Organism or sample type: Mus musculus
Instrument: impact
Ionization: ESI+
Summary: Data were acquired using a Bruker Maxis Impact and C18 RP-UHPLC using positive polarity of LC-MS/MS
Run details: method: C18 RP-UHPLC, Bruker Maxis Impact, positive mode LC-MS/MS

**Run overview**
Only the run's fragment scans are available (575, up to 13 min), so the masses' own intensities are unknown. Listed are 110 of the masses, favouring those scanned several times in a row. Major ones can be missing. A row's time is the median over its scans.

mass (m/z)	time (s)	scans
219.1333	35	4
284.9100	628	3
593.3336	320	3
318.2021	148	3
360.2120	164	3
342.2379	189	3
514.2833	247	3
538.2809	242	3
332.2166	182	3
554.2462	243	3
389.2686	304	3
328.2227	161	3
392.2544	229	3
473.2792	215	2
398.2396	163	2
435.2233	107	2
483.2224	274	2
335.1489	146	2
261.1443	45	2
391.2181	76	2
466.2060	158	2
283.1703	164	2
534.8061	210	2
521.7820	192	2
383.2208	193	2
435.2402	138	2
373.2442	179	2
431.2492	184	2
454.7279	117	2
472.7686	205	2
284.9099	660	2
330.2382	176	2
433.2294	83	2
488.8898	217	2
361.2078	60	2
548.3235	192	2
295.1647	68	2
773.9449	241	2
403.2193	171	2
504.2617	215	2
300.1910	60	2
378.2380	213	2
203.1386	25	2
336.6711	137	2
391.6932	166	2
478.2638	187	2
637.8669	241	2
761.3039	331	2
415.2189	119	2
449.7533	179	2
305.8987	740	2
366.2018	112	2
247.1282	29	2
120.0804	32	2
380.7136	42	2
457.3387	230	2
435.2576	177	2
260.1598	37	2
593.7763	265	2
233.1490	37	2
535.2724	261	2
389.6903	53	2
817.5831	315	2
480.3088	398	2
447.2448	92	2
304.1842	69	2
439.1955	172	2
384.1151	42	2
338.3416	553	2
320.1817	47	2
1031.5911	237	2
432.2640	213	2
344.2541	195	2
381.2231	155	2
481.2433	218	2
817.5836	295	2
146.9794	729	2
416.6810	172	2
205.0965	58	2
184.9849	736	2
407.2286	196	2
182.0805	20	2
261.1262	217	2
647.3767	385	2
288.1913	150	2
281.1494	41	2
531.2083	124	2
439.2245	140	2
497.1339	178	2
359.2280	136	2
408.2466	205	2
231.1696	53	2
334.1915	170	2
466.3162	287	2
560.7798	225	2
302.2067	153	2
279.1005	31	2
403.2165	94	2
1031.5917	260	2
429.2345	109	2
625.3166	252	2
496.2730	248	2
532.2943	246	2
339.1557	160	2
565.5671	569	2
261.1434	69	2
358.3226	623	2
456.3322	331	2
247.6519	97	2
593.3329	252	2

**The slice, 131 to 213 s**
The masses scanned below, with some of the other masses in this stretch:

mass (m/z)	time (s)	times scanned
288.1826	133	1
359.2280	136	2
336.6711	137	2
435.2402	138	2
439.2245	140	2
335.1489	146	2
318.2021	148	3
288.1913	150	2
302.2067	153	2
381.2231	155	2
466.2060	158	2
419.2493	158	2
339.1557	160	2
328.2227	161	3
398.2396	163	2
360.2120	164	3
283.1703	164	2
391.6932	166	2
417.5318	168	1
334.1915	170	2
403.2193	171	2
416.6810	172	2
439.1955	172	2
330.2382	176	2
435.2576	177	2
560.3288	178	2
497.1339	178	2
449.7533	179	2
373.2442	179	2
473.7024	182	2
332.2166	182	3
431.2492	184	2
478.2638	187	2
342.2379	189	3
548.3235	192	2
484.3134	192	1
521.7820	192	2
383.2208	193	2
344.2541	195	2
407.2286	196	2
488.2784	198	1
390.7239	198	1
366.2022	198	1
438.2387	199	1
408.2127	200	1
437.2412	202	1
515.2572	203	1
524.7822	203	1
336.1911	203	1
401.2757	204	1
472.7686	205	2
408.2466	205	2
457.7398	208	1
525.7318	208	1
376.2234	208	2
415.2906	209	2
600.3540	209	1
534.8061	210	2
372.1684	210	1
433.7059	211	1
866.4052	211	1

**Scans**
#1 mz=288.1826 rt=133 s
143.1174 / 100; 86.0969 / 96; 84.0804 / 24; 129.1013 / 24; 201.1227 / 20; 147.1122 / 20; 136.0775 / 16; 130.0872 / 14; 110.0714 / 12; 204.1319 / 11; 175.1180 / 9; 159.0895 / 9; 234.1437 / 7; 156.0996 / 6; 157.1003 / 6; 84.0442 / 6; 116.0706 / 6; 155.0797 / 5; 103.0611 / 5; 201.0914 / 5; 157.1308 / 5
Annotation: By mass alone: 143.1174 C7H15N2O+, 84.0804 C5H10N+, 84.0442 C4H6NO+. Often a marker: 84.0804 (lysine or pipecolate immonium); isomers are possible.

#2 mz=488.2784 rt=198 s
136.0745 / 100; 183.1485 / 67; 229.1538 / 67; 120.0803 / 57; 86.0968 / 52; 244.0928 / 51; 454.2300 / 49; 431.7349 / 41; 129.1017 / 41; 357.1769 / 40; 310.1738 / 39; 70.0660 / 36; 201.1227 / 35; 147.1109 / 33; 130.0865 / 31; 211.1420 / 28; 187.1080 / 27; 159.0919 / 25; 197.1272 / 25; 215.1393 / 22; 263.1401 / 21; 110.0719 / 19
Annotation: No annotation.

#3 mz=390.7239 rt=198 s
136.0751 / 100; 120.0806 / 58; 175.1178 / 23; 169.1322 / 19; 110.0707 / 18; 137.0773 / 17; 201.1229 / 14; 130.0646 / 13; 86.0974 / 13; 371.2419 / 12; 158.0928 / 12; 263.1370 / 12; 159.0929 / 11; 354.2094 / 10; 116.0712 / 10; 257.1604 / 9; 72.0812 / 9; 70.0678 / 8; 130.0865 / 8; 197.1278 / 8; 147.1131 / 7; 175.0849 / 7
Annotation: By mass alone: 136.0751 C8H10NO+, 130.0646 C9H8N+, 110.0707 C5H8N3+. Often a marker: 136.0751 (tyrosine immonium), 110.0707 (histidine immonium); isomers are possible.

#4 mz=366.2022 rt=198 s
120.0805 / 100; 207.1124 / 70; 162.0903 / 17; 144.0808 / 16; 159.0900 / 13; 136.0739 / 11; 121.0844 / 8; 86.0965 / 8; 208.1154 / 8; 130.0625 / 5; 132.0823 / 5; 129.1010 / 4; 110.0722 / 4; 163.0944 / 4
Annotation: Likely formula C18H27N3O5 ([M+H]+, ion C18H28N3O5+). Confidence 0.97. Likely class: Polypeptides.
Peak formulas, by exact mass:
86.0965 C5H12N+
144.0808 C10H10N+
162.0903 C10H12NO+
207.1124 C11H15N2O2+ loss of C7H13NO3
Structure candidates for C18H27N3O5 [M+H]+, most likely first:
Ser-Phe-Leu, CC(C)CC(NC(=O)C(Cc1ccccc1)NC(=O)C(N)CO)C(=O)O, p=0.23
Ser-Phe-Ile, CCC(C)C(NC(=O)C(Cc1ccccc1)NC(=O)C(N)CO)C(=O)O, p=0.15
something else, p=0.62

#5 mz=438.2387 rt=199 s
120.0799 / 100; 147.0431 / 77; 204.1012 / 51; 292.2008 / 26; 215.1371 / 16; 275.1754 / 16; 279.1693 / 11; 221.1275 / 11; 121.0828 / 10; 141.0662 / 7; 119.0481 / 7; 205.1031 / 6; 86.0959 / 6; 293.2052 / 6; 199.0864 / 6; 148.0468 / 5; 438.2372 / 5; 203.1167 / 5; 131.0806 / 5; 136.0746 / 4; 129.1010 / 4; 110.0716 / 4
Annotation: [M+H]+ of C25H31N3O4; best candidate, uncertain: Dicoumaroyl Spermidine, O=C(C=Cc1ccc(O)cc1)NCCCCNCCCNC(=O)C=Cc1ccc(O)cc1. Confidence 0.57.
Peak formulas, by exact mass:
86.0959 C5H12N+
110.0716 C5H8N3+
119.0481 C8H7O+
131.0806 C5H11N2O2+
136.0746 C8H10NO+
141.0662 C6H9N2O2+
147.0431 C9H7O2+
199.0864 C12H11N2O+
203.1167 C12H15N2O+
204.1012 C12H14NO2+
221.1275 C12H17N2O2+
275.1754 C16H23N2O2+ loss of C9H9NO2
279.1693 C15H23N2O3+ loss of C10H9NO
292.2008 C16H26N3O2+ loss of C9H6O2
438.2372 C25H32N3O4+ precursor
Structure candidates for C25H31N3O4 [M+H]+, most likely first:
Dicoumaroyl Spermidine, O=C(C=Cc1ccc(O)cc1)NCCCCNCCCNC(=O)C=Cc1ccc(O)cc1, p=0.57
O=C1CC(c2ccc(O)cc2)NCCCN(C(=O)C=Cc2ccc(O)cc2)CCCCN1, p=0.14
something else, p=0.29

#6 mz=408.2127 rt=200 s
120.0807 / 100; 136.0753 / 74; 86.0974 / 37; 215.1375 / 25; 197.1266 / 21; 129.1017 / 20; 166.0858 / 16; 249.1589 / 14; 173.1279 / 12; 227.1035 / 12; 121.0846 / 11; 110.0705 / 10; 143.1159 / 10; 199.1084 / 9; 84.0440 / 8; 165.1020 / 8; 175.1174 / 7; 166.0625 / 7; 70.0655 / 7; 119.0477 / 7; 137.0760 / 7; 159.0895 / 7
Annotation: Tentatively Glu-Leu-Phe, CC(C)CC(NC(=O)C(N)CCC(=O)O)C(=O)NC(Cc1ccccc1)C(=O)O or a related isomer (C20H29N3O6, [M+H]+). Confidence 0.56. Likely class: Polypeptides.
Peak formulas, by exact mass:
70.0655 C4H8N+
84.0440 C4H6NO+
110.0705 C5H8N3+
136.0753 C8H10NO+
165.1020 C9H13N2O+
166.0858 C9H12NO2+
173.1279 C8H17N2O2+
215.1375 C10H19N2O3+ loss of C10H11NO3
249.1589 C14H21N2O2+ loss of C6H9NO4

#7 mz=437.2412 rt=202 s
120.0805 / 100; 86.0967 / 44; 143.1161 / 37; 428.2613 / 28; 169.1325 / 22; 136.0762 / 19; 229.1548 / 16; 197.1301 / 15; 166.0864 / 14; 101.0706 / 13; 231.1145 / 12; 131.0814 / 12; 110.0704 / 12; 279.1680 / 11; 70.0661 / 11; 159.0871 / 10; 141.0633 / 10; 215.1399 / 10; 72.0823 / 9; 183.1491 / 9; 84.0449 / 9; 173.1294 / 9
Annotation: Likely formula C21H32N4O6 ([M+H]+, ion C21H33N4O6+). A better scan would help confirm this. Confidence 0.76.
Peak formulas, by exact mass:
84.0449 C4H6NO+
86.0967 C5H12N+
101.0706 C4H9N2O+
110.0704 C5H8N3+
131.0814 C5H11N2O2+
136.0762 C8H10NO+
159.0871 C5H11N4O2+
166.0864 C9H12NO2+
169.1325 C9H17N2O+
183.1491 C10H19N2O+
229.1548 C11H21N2O3+

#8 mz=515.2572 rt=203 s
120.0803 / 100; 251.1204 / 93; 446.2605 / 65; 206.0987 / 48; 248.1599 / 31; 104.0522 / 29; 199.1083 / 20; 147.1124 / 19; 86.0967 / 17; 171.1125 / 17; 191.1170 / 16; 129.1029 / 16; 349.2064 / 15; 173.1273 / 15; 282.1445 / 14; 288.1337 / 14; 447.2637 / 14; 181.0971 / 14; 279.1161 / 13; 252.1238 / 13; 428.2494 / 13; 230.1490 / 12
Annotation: By mass alone: 171.1125 C8H15N2O2+, 147.1124 C6H15N2O2+, 86.0967 C5H12N+. Often a marker: 86.0967 (leucine or isoleucine immonium); isomers are possible.

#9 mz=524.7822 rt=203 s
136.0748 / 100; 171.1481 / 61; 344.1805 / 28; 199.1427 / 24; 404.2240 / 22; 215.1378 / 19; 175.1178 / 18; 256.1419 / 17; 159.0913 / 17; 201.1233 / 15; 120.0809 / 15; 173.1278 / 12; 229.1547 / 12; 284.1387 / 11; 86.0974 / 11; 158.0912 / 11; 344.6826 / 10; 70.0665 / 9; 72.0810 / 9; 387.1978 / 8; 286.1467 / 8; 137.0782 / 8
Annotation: By mass alone: 173.1278 C8H17N2O2+, 159.0913 C10H11N2+, 136.0748 C8H10NO+, 72.0810 C4H10N+. Often a marker: 159.0913 (tryptophan immonium), 136.0748 (tyrosine immonium); isomers are possible.

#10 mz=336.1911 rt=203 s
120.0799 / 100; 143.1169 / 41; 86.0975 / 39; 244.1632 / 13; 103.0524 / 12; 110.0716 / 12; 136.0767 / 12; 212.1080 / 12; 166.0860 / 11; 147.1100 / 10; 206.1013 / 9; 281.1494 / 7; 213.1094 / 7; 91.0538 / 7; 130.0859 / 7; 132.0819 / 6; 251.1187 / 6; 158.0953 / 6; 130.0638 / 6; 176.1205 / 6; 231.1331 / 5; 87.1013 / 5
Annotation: Tentatively Gly-Leu-Phe, CC(C)CC(NC(=O)CN)C(=O)NC(Cc1ccccc1)C(=O)O or a related isomer (C17H25N3O4, [M+H]+). Confidence 0.52.
Peak formulas, by exact mass:
91.0538 C7H7+
110.0716 C5H8N3+
130.0638 C9H8N+
130.0859 C6H12NO2+
143.1169 C7H15N2O+ loss of C10H11NO3
158.0953 C11H12N+ loss of C6H14N2O4
166.0860 C9H12NO2+ loss of C8H14N2O2
231.1331 C10H19N2O4+ loss of C7H7N
281.1494 C14H21N2O4+ loss of C3H5N
Structure candidates for C17H25N3O4 [M+H]+, most likely first:
Gly-Leu-Phe, CC(C)CC(NC(=O)CN)C(=O)NC(Cc1ccccc1)C(=O)O, p=0.19
Leu-Gly-Phe, CC(C)CC(N)C(=O)NCC(=O)NC(Cc1ccccc1)C(=O)O, p=0.06
Gly-Ile-Phe, CCC(C)C(NC(=O)CN)C(=O)NC(Cc1ccccc1)C(=O)O, p=0.06
Gly-Phe-Leu, CC(C)CC(NC(=O)C(Cc1ccccc1)NC(=O)CN)C(=O)O, p=0.03
something else, p=0.66

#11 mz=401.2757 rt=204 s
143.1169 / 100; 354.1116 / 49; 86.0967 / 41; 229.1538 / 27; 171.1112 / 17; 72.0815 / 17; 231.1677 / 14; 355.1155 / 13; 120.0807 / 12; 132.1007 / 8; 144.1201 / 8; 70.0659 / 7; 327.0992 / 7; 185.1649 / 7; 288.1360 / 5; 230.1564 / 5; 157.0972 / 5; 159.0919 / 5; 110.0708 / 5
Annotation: Likely formula C19H36N4O5 ([M+H]+, ion C19H37N4O5+). Confidence 0.88.
Peak formulas, by exact mass:
86.0967 C5H12N+
110.0708 C5H8N3+
132.1007 C6H14NO2+
143.1169 C7H15N2O+
157.0972 C7H13N2O2+
159.0919 C10H11N2+
171.1112 C8H15N2O2+
185.1649 C10H21N2O+
229.1538 C11H21N2O3+ loss of C8H16N2O2

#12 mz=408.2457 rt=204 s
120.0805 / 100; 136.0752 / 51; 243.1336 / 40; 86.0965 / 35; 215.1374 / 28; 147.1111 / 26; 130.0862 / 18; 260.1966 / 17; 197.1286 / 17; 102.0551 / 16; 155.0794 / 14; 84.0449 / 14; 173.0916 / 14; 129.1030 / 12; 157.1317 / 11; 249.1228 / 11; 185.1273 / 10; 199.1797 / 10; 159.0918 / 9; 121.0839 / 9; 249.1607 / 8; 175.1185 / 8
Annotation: By mass alone: 173.0916 C7H13N2O3+, 136.0752 C8H10NO+, 130.0862 C6H12NO2+, 102.0551 C4H8NO2+, 86.0965 C5H12N+. Often a marker: 136.0752 (tyrosine immonium), 86.0965 (leucine or isoleucine immonium); isomers are possible.

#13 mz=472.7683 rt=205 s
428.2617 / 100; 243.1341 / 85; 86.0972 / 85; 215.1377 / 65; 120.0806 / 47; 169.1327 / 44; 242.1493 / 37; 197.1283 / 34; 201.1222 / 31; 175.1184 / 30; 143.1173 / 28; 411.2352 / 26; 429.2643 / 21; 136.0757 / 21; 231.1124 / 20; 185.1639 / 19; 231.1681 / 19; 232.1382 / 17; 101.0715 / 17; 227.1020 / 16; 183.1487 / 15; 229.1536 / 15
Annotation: By mass alone: 169.1327 C9H17N2O+, 143.1173 C7H15N2O+, 136.0757 C8H10NO+. Often a marker: 136.0757 (tyrosine immonium); isomers are possible.

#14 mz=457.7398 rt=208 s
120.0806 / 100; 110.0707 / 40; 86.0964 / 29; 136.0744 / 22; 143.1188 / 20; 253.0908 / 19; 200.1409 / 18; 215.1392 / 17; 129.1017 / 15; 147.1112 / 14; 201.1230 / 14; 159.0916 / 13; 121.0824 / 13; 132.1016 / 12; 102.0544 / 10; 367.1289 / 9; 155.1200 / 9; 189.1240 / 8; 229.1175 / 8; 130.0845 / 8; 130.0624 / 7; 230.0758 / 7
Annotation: By mass alone: 159.0916 C10H11N2+, 132.1016 C6H14NO2+, 110.0707 C5H8N3+, 102.0544 C4H8NO2+, 86.0964 C5H12N+. Often a marker: 110.0707 (histidine immonium), 86.0964 (leucine or isoleucine immonium); isomers are possible.

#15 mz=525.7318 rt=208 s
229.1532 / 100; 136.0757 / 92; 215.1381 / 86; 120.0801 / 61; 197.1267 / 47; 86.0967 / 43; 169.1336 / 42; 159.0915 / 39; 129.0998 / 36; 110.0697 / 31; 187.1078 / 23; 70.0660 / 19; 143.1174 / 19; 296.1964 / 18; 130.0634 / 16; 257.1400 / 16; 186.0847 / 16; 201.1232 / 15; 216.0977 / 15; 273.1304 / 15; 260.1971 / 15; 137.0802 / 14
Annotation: By mass alone: 169.1336 C9H17N2O+, 159.0915 C10H11N2+, 143.1174 C7H15N2O+, 136.0757 C8H10NO+, 86.0967 C5H12N+. Often a marker: 159.0915 (tryptophan immonium), 136.0757 (tyrosine immonium), 86.0967 (leucine or isoleucine immonium); isomers are possible.

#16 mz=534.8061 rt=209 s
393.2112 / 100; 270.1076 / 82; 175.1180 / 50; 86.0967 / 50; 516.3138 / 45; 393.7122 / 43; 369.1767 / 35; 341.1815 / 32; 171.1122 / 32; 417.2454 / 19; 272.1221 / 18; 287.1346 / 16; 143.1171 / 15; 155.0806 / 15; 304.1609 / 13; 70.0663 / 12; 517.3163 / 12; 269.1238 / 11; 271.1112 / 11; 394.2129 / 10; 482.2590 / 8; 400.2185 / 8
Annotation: By mass alone: 171.1122 C8H15N2O2+, 155.0806 C7H11N2O2+, 143.1171 C7H15N2O+, 86.0967 C5H12N+. Often a marker: 86.0967 (leucine or isoleucine immonium); isomers are possible.

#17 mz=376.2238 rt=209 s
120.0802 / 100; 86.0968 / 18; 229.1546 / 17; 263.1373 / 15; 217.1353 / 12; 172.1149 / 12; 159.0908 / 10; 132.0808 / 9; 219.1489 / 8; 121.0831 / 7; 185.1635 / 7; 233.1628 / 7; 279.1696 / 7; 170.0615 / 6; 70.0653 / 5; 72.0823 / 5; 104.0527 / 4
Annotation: Likely formula C20H29N3O4 ([M+H]+, ion C20H30N3O4+). Confidence 0.89.
Peak formulas, by exact mass:
70.0653 C4H8N+
86.0968 C5H12N+
132.0808 C9H10N+
159.0908 C10H11N2+
185.1635 C10H21N2O+ loss of C10H9NO3
219.1489 C13H19N2O+ loss of C7H11NO3
229.1546 C11H21N2O3+ loss of C9H9NO
263.1373 C14H19N2O3+ loss of C6H11NO
279.1696 C15H23N2O3+ loss of C5H7NO

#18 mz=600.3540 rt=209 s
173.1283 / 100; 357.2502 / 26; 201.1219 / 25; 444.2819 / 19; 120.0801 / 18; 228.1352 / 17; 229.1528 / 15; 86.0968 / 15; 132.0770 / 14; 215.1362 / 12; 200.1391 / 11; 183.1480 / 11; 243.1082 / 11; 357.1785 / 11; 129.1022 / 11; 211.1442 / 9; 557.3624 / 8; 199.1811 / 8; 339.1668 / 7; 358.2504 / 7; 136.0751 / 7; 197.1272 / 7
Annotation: By mass alone: 173.1283 C8H17N2O2+, 136.0751 C8H10NO+.

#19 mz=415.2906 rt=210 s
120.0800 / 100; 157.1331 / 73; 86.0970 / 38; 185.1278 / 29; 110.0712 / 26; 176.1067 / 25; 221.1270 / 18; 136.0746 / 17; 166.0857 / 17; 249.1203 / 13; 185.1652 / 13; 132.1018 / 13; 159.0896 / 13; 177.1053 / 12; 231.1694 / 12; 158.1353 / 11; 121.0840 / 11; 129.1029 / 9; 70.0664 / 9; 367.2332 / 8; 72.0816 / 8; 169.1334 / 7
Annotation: Ion formula probably C20H39N4O5+. Confidence 0.68.
Peak formulas, by exact mass:
86.0970 C5H12N+
110.0712 C5H8N3+
132.1018 C6H14NO2+
136.0746 C8H10NO+
157.1331 C8H17N2O+
166.0857 C9H12NO2+
169.1334 C9H17N2O+
176.1067 C11H14NO+
185.1278 C9H17N2O2+
185.1652 C10H21N2O+
221.1270 C12H17N2O2+
231.1694 C11H23N2O3+ loss of C9H16N2O2
367.2332 C18H31N4O4+

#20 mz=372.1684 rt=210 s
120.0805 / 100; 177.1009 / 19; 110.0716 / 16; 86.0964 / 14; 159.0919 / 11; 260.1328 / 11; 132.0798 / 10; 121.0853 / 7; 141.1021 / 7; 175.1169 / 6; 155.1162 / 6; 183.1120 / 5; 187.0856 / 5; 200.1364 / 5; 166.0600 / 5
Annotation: By mass alone: 141.1021 C7H13N2O+, 132.0798 C9H10N+, 86.0964 C5H12N+.

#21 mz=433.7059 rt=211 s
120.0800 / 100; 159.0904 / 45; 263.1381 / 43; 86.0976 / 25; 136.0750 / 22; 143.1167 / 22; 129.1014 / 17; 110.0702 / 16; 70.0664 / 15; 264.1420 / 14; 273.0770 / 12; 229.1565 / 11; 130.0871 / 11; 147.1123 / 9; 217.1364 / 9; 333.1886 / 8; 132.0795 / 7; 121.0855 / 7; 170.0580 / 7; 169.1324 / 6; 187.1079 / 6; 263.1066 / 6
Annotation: By mass alone: 147.1123 C6H15N2O2+, 136.0750 C8H10NO+. Often a marker: 136.0750 (tyrosine immonium); isomers are possible.

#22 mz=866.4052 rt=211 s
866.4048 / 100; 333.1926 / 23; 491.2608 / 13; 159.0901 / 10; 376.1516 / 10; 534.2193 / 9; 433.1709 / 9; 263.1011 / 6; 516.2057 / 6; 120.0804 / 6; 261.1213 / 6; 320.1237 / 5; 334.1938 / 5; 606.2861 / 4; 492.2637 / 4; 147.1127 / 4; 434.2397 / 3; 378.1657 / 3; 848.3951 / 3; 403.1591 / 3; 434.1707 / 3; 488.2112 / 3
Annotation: Ion formula probably C41H56N9O12+. Confidence 0.64.
Peak formulas, by exact mass:
147.1127 C6H15N2O2+
159.0901 C10H11N2+
261.1213 C12H15N5O2+•
263.1011 C13H15N2O4+
606.2861 C27H40N7O9+
866.4048 C41H56N9O12+ precursor

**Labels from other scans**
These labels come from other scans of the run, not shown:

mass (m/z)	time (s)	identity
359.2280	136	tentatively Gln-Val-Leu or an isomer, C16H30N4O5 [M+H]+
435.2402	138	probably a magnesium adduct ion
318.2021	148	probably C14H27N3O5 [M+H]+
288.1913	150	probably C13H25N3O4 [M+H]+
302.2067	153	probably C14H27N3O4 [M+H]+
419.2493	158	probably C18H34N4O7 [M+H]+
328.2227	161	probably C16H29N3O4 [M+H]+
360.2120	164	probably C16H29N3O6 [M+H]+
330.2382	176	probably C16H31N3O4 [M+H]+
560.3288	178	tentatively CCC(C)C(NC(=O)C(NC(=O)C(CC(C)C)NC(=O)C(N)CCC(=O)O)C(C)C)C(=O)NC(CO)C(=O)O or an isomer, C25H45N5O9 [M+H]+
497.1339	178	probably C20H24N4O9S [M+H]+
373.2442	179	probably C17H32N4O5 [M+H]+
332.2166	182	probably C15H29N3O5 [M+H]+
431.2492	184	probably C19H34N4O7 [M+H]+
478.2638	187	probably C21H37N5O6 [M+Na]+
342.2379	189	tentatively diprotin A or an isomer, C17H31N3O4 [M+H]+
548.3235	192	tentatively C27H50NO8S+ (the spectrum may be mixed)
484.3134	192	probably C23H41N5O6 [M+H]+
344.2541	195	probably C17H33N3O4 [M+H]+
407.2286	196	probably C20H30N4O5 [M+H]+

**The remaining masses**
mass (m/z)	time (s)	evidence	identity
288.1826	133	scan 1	unassigned
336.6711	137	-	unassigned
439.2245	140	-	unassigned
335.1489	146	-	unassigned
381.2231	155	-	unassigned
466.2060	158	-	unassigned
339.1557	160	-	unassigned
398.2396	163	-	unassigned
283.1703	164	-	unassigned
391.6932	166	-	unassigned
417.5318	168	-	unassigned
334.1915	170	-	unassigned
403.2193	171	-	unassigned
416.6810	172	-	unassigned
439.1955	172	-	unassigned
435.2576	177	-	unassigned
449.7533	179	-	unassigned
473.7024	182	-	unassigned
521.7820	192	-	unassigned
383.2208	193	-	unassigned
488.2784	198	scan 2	unassigned
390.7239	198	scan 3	unassigned
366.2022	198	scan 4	probably C18H27N3O5 [M+H]+
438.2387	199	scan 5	tentatively Dicoumaroyl Spermidine, C25H31N3O4 [M+H]+
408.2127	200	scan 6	tentatively Glu-Leu-Phe or an isomer, C20H29N3O6 [M+H]+
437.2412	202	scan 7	probably C21H32N4O6 [M+H]+
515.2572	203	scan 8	unassigned
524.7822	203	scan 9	unassigned
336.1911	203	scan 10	tentatively Gly-Leu-Phe or an isomer, C17H25N3O4 [M+H]+
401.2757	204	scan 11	probably C19H36N4O5 [M+H]+
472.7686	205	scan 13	unassigned
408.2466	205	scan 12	unassigned
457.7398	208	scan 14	unassigned
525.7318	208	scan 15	unassigned
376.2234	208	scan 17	probably C20H29N3O4 [M+H]+
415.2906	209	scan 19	tentatively C20H39N4O5+
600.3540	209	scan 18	unassigned
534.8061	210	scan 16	unassigned
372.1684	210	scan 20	unassigned
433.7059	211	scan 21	unassigned
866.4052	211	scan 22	tentatively C41H56N9O12+